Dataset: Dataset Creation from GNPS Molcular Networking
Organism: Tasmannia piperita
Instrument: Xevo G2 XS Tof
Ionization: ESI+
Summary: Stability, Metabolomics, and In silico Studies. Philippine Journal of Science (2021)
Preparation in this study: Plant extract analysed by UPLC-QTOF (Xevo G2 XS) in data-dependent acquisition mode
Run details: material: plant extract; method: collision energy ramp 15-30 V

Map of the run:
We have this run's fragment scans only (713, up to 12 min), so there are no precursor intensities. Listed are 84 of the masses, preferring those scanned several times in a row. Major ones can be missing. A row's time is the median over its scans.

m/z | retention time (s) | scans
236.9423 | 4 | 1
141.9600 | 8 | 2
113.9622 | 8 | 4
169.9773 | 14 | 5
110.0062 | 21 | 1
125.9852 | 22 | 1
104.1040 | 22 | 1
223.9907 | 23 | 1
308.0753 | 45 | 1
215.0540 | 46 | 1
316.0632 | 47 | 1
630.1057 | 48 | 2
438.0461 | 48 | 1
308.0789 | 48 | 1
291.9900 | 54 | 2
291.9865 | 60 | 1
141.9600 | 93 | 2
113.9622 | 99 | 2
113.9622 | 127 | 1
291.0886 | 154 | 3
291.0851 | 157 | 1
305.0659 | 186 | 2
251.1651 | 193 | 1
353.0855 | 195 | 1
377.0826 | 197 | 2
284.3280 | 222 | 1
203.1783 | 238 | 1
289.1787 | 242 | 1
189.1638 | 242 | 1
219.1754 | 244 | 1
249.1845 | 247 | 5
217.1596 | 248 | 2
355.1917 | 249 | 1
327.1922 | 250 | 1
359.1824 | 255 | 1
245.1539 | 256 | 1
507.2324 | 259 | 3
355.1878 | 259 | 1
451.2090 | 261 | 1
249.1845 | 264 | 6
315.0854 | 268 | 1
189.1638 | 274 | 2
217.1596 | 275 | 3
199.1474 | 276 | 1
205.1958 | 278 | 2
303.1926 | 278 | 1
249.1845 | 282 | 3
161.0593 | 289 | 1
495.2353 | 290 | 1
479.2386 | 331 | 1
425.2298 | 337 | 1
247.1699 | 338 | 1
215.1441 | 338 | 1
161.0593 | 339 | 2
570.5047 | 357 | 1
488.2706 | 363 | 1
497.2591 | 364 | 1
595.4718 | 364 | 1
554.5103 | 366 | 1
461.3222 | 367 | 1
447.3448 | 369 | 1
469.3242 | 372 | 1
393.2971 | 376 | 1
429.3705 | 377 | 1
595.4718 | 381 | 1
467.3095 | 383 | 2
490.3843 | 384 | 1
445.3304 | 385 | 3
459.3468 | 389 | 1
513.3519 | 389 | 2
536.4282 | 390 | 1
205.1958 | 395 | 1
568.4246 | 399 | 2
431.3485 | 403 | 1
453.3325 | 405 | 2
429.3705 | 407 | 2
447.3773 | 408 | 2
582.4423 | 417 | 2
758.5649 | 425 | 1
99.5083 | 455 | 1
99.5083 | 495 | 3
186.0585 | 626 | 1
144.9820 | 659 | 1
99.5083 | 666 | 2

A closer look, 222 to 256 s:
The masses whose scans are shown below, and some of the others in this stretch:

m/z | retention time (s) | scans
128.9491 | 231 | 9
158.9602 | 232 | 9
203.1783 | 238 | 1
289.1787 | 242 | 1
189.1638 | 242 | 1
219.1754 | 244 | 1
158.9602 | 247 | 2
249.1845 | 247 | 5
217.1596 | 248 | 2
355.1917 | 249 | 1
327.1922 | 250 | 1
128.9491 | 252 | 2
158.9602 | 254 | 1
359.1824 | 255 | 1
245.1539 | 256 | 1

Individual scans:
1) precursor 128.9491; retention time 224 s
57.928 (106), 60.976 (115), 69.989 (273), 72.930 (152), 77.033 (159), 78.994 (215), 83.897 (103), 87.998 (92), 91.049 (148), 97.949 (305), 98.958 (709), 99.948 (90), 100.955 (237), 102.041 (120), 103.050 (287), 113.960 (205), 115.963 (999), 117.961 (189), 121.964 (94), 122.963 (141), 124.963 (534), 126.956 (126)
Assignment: Reads as inorganic or metal-containing ion.

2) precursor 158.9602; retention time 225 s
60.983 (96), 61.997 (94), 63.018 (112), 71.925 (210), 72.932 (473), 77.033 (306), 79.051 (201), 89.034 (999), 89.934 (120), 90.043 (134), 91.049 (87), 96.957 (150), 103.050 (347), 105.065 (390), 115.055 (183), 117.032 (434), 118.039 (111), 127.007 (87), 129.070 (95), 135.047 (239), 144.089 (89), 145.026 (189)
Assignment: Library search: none. No formula scored well.

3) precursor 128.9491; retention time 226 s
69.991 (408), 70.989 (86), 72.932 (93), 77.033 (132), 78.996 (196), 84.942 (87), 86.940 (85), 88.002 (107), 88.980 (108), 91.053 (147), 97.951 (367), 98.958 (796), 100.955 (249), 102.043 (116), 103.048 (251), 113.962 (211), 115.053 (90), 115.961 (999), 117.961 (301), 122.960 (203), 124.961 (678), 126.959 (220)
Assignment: Reads as inorganic or metal-containing ion.

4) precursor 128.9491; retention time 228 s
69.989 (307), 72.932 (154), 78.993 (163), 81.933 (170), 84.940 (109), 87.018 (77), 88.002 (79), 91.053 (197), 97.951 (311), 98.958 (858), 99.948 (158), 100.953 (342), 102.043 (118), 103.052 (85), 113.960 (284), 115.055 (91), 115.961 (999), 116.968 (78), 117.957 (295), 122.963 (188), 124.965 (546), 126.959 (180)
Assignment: Reads as inorganic or metal-containing ion.

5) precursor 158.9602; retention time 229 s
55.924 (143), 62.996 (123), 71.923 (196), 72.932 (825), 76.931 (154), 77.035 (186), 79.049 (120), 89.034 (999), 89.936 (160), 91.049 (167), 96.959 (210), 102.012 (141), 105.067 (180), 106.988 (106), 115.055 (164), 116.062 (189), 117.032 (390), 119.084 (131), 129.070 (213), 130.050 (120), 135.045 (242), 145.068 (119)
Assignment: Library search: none. No formula scored well.

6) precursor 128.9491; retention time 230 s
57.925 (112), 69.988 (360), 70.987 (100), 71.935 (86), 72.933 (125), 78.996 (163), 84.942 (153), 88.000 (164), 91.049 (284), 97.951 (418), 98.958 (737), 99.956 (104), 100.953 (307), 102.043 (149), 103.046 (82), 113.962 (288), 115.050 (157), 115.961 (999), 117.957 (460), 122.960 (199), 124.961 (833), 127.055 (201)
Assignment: Reads as inorganic or metal-containing ion.

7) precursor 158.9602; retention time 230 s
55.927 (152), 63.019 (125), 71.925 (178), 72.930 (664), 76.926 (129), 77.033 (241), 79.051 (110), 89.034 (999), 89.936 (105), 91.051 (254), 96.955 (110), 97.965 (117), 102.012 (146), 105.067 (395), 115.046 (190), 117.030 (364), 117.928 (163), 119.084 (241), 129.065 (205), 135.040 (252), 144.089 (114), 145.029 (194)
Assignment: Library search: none. No formula scored well.

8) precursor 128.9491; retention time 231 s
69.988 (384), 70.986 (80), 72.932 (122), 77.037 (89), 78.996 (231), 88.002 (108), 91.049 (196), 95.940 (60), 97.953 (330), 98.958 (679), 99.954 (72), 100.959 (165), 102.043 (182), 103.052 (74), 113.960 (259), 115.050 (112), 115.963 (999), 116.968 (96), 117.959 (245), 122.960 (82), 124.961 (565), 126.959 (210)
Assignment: Reads as inorganic or metal-containing ion.

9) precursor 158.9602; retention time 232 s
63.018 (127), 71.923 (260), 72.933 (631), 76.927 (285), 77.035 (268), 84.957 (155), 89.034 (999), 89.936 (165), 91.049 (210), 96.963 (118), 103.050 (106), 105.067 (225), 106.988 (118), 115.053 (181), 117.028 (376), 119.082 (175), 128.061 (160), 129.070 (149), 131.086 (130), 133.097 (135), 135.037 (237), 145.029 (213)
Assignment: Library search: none. No formula scored well.

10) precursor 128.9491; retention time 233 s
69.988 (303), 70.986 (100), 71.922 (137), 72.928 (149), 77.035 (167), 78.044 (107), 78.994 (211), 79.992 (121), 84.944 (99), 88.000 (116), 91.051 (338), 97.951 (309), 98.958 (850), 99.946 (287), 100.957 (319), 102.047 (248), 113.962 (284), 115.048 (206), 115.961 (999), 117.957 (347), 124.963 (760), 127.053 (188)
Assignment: Reads as inorganic or metal-containing ion.

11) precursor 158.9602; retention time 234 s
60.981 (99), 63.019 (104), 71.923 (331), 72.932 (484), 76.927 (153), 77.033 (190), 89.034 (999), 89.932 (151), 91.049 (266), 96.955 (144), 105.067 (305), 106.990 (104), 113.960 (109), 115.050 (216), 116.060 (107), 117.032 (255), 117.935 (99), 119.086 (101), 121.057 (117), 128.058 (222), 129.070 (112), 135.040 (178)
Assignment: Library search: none. No formula scored well.

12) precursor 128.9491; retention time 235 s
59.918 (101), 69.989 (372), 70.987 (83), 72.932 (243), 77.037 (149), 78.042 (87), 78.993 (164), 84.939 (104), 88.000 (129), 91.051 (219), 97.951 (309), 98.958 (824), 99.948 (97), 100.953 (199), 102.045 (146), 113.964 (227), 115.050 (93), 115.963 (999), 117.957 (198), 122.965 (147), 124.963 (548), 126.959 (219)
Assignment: Reads as inorganic or metal-containing ion.

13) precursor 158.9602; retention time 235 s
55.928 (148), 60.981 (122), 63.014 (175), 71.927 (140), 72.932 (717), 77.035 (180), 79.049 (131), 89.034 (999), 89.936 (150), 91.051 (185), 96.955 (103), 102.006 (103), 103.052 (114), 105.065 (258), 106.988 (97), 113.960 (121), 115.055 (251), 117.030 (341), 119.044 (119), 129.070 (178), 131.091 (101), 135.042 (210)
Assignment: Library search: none. No formula scored well.

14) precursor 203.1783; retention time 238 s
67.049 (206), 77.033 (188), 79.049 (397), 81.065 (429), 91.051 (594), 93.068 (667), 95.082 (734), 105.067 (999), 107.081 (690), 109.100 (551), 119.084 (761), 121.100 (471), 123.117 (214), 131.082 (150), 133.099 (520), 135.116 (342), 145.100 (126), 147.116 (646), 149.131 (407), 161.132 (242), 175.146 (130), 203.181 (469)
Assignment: Composition C15H23+; not identified further. Much of the strong signal is not assigned to this ion.

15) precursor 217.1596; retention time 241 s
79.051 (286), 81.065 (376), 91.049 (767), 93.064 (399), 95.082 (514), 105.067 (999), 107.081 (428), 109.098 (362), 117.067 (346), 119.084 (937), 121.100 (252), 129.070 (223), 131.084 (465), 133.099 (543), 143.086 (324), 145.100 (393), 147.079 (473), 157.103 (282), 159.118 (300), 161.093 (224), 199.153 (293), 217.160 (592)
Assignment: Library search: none. No formula scored well.

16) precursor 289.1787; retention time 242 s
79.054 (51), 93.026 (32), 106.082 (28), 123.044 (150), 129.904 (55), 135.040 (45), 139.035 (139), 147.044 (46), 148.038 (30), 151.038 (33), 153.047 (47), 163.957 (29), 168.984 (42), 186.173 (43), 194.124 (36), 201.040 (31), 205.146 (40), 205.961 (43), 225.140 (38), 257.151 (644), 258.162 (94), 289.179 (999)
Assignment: Tentative composition C18H25O3+.

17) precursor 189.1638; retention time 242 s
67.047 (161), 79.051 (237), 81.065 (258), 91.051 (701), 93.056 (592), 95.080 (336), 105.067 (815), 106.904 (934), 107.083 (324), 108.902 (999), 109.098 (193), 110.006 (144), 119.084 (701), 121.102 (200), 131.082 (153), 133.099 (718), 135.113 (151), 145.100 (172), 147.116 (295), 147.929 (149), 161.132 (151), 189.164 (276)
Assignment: Tentative composition C14H21+. Much of the strong signal is not assigned to this ion.

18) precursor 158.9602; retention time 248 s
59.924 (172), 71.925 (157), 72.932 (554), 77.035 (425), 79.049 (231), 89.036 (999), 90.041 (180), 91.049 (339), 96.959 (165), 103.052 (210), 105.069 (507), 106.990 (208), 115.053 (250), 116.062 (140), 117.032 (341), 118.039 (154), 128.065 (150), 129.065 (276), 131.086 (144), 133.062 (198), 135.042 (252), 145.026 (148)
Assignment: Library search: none. No formula scored well.

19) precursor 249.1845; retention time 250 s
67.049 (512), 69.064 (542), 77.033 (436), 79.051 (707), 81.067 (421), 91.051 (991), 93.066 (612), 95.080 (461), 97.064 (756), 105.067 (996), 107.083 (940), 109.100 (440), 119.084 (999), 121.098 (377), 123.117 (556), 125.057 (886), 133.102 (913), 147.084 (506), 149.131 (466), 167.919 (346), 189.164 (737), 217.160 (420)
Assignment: Tentative composition C16H25O2+. A better scan would help confirm this. Much of the strong signal is not assigned to this ion.

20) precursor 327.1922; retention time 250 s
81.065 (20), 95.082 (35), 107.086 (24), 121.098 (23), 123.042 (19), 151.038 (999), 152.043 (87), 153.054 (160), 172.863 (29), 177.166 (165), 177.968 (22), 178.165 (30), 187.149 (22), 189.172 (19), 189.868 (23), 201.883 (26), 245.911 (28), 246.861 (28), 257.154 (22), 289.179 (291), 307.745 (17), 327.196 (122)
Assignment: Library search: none. Formula candidates: C19H28NaO3+ 0.11.

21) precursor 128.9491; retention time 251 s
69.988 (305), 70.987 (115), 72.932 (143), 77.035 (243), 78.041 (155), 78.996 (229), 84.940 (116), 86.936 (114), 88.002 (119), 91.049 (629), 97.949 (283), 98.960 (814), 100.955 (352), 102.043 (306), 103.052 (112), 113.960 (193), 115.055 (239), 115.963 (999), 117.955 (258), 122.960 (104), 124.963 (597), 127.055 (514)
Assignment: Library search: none. No formula scored well. Neutral losses: CO to 100.955.

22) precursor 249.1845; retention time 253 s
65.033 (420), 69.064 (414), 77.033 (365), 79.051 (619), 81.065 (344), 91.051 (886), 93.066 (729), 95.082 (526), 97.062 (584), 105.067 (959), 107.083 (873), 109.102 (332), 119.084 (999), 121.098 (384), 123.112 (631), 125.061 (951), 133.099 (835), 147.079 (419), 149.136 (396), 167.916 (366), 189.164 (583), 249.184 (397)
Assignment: Composition C16H25O2+; not identified further. Much of the strong signal is not assigned to this ion.

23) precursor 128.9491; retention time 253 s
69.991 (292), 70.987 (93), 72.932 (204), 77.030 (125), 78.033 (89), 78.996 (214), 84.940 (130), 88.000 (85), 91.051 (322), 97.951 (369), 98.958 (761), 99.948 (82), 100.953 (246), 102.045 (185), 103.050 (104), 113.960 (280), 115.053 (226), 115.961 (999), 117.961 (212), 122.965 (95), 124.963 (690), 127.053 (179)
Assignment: Reads as inorganic or metal-containing ion.

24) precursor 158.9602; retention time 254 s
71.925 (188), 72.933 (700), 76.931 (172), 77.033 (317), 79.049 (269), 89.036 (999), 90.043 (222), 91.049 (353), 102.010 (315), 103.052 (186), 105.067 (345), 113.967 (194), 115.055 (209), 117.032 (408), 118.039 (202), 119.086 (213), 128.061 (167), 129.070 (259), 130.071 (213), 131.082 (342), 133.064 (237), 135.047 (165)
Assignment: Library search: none. No formula scored well.

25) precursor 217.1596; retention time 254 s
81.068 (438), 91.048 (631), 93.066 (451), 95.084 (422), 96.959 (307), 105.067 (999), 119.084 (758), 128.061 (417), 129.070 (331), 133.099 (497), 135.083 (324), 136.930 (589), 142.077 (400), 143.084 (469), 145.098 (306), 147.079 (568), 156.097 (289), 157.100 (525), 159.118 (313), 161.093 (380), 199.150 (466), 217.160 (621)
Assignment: Tentative composition C15H21O+. Much of the strong signal is not assigned to this ion.

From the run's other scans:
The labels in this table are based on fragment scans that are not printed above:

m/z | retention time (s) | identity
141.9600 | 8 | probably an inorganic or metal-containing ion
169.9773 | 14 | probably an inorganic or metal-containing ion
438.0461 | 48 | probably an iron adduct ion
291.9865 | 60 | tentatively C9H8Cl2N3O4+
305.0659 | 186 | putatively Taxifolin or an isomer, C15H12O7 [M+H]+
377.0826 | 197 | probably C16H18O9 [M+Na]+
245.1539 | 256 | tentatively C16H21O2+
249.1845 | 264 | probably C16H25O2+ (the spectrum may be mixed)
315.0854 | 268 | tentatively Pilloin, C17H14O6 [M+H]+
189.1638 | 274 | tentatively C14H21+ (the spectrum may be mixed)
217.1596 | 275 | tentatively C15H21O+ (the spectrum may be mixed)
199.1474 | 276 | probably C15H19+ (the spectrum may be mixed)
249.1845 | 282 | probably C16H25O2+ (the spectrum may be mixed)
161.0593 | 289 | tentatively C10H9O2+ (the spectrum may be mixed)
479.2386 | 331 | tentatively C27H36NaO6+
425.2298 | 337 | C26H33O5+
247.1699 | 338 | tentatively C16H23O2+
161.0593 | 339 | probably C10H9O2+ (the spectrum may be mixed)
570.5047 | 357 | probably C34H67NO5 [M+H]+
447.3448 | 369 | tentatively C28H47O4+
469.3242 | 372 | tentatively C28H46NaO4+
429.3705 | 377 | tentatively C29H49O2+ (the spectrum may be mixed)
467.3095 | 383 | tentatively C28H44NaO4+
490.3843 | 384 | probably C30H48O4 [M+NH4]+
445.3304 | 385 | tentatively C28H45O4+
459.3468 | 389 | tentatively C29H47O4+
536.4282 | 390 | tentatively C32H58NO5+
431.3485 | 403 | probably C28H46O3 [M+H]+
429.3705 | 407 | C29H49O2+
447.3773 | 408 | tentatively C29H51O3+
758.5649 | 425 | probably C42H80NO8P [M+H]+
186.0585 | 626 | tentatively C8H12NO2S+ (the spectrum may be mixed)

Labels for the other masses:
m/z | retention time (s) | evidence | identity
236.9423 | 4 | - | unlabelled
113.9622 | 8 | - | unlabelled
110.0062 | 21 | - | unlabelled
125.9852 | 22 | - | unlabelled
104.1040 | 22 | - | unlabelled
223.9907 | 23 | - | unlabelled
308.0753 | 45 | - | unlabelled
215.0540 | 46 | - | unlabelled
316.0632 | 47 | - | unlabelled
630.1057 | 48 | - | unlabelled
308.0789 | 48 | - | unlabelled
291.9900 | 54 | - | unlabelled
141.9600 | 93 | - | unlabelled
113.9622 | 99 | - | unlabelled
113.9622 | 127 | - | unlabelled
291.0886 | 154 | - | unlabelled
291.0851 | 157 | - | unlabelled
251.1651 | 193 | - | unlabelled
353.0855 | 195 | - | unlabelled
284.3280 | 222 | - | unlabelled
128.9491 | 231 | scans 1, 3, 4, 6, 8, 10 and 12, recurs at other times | probably an inorganic or metal-containing ion (perhaps background, or a peak's tail)
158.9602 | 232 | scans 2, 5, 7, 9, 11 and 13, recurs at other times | unlabelled (perhaps background, or a peak's tail)
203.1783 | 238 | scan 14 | probably C15H23+ (the spectrum may be mixed)
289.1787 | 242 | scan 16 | tentatively C18H25O3+
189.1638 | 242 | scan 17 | tentatively C14H21+ (the spectrum may be mixed)
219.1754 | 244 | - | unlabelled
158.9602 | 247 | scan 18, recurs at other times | unlabelled (perhaps background, or a peak's tail)
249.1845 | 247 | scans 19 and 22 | tentatively C16H25O2+ (the spectrum may be mixed)
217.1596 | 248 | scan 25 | tentatively C15H21O+ (the spectrum may be mixed)
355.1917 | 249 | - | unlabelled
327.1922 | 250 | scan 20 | unlabelled
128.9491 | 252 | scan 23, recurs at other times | probably an inorganic or metal-containing ion (perhaps background, or a peak's tail)
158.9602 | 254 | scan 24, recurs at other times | unlabelled (perhaps background, or a peak's tail)
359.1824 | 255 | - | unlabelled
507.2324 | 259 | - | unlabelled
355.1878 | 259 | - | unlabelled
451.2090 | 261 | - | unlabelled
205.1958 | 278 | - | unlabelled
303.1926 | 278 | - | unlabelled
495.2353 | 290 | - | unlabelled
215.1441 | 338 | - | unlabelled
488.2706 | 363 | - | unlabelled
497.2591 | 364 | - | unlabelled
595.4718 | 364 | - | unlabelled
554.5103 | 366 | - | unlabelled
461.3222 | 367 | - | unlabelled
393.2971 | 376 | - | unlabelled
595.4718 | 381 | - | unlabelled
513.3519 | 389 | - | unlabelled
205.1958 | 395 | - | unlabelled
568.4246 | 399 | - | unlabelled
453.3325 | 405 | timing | probably [M+Na]+ of the molecule that gives 431.3485 (C28H46O3)
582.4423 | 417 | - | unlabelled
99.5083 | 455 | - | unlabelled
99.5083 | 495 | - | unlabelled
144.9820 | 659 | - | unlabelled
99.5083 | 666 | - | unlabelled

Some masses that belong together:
- At 403 s, 2 masses probably come from one molecule, C28H46O3: 431.3485 [M+H]+ and 453.3325 [M+Na]+.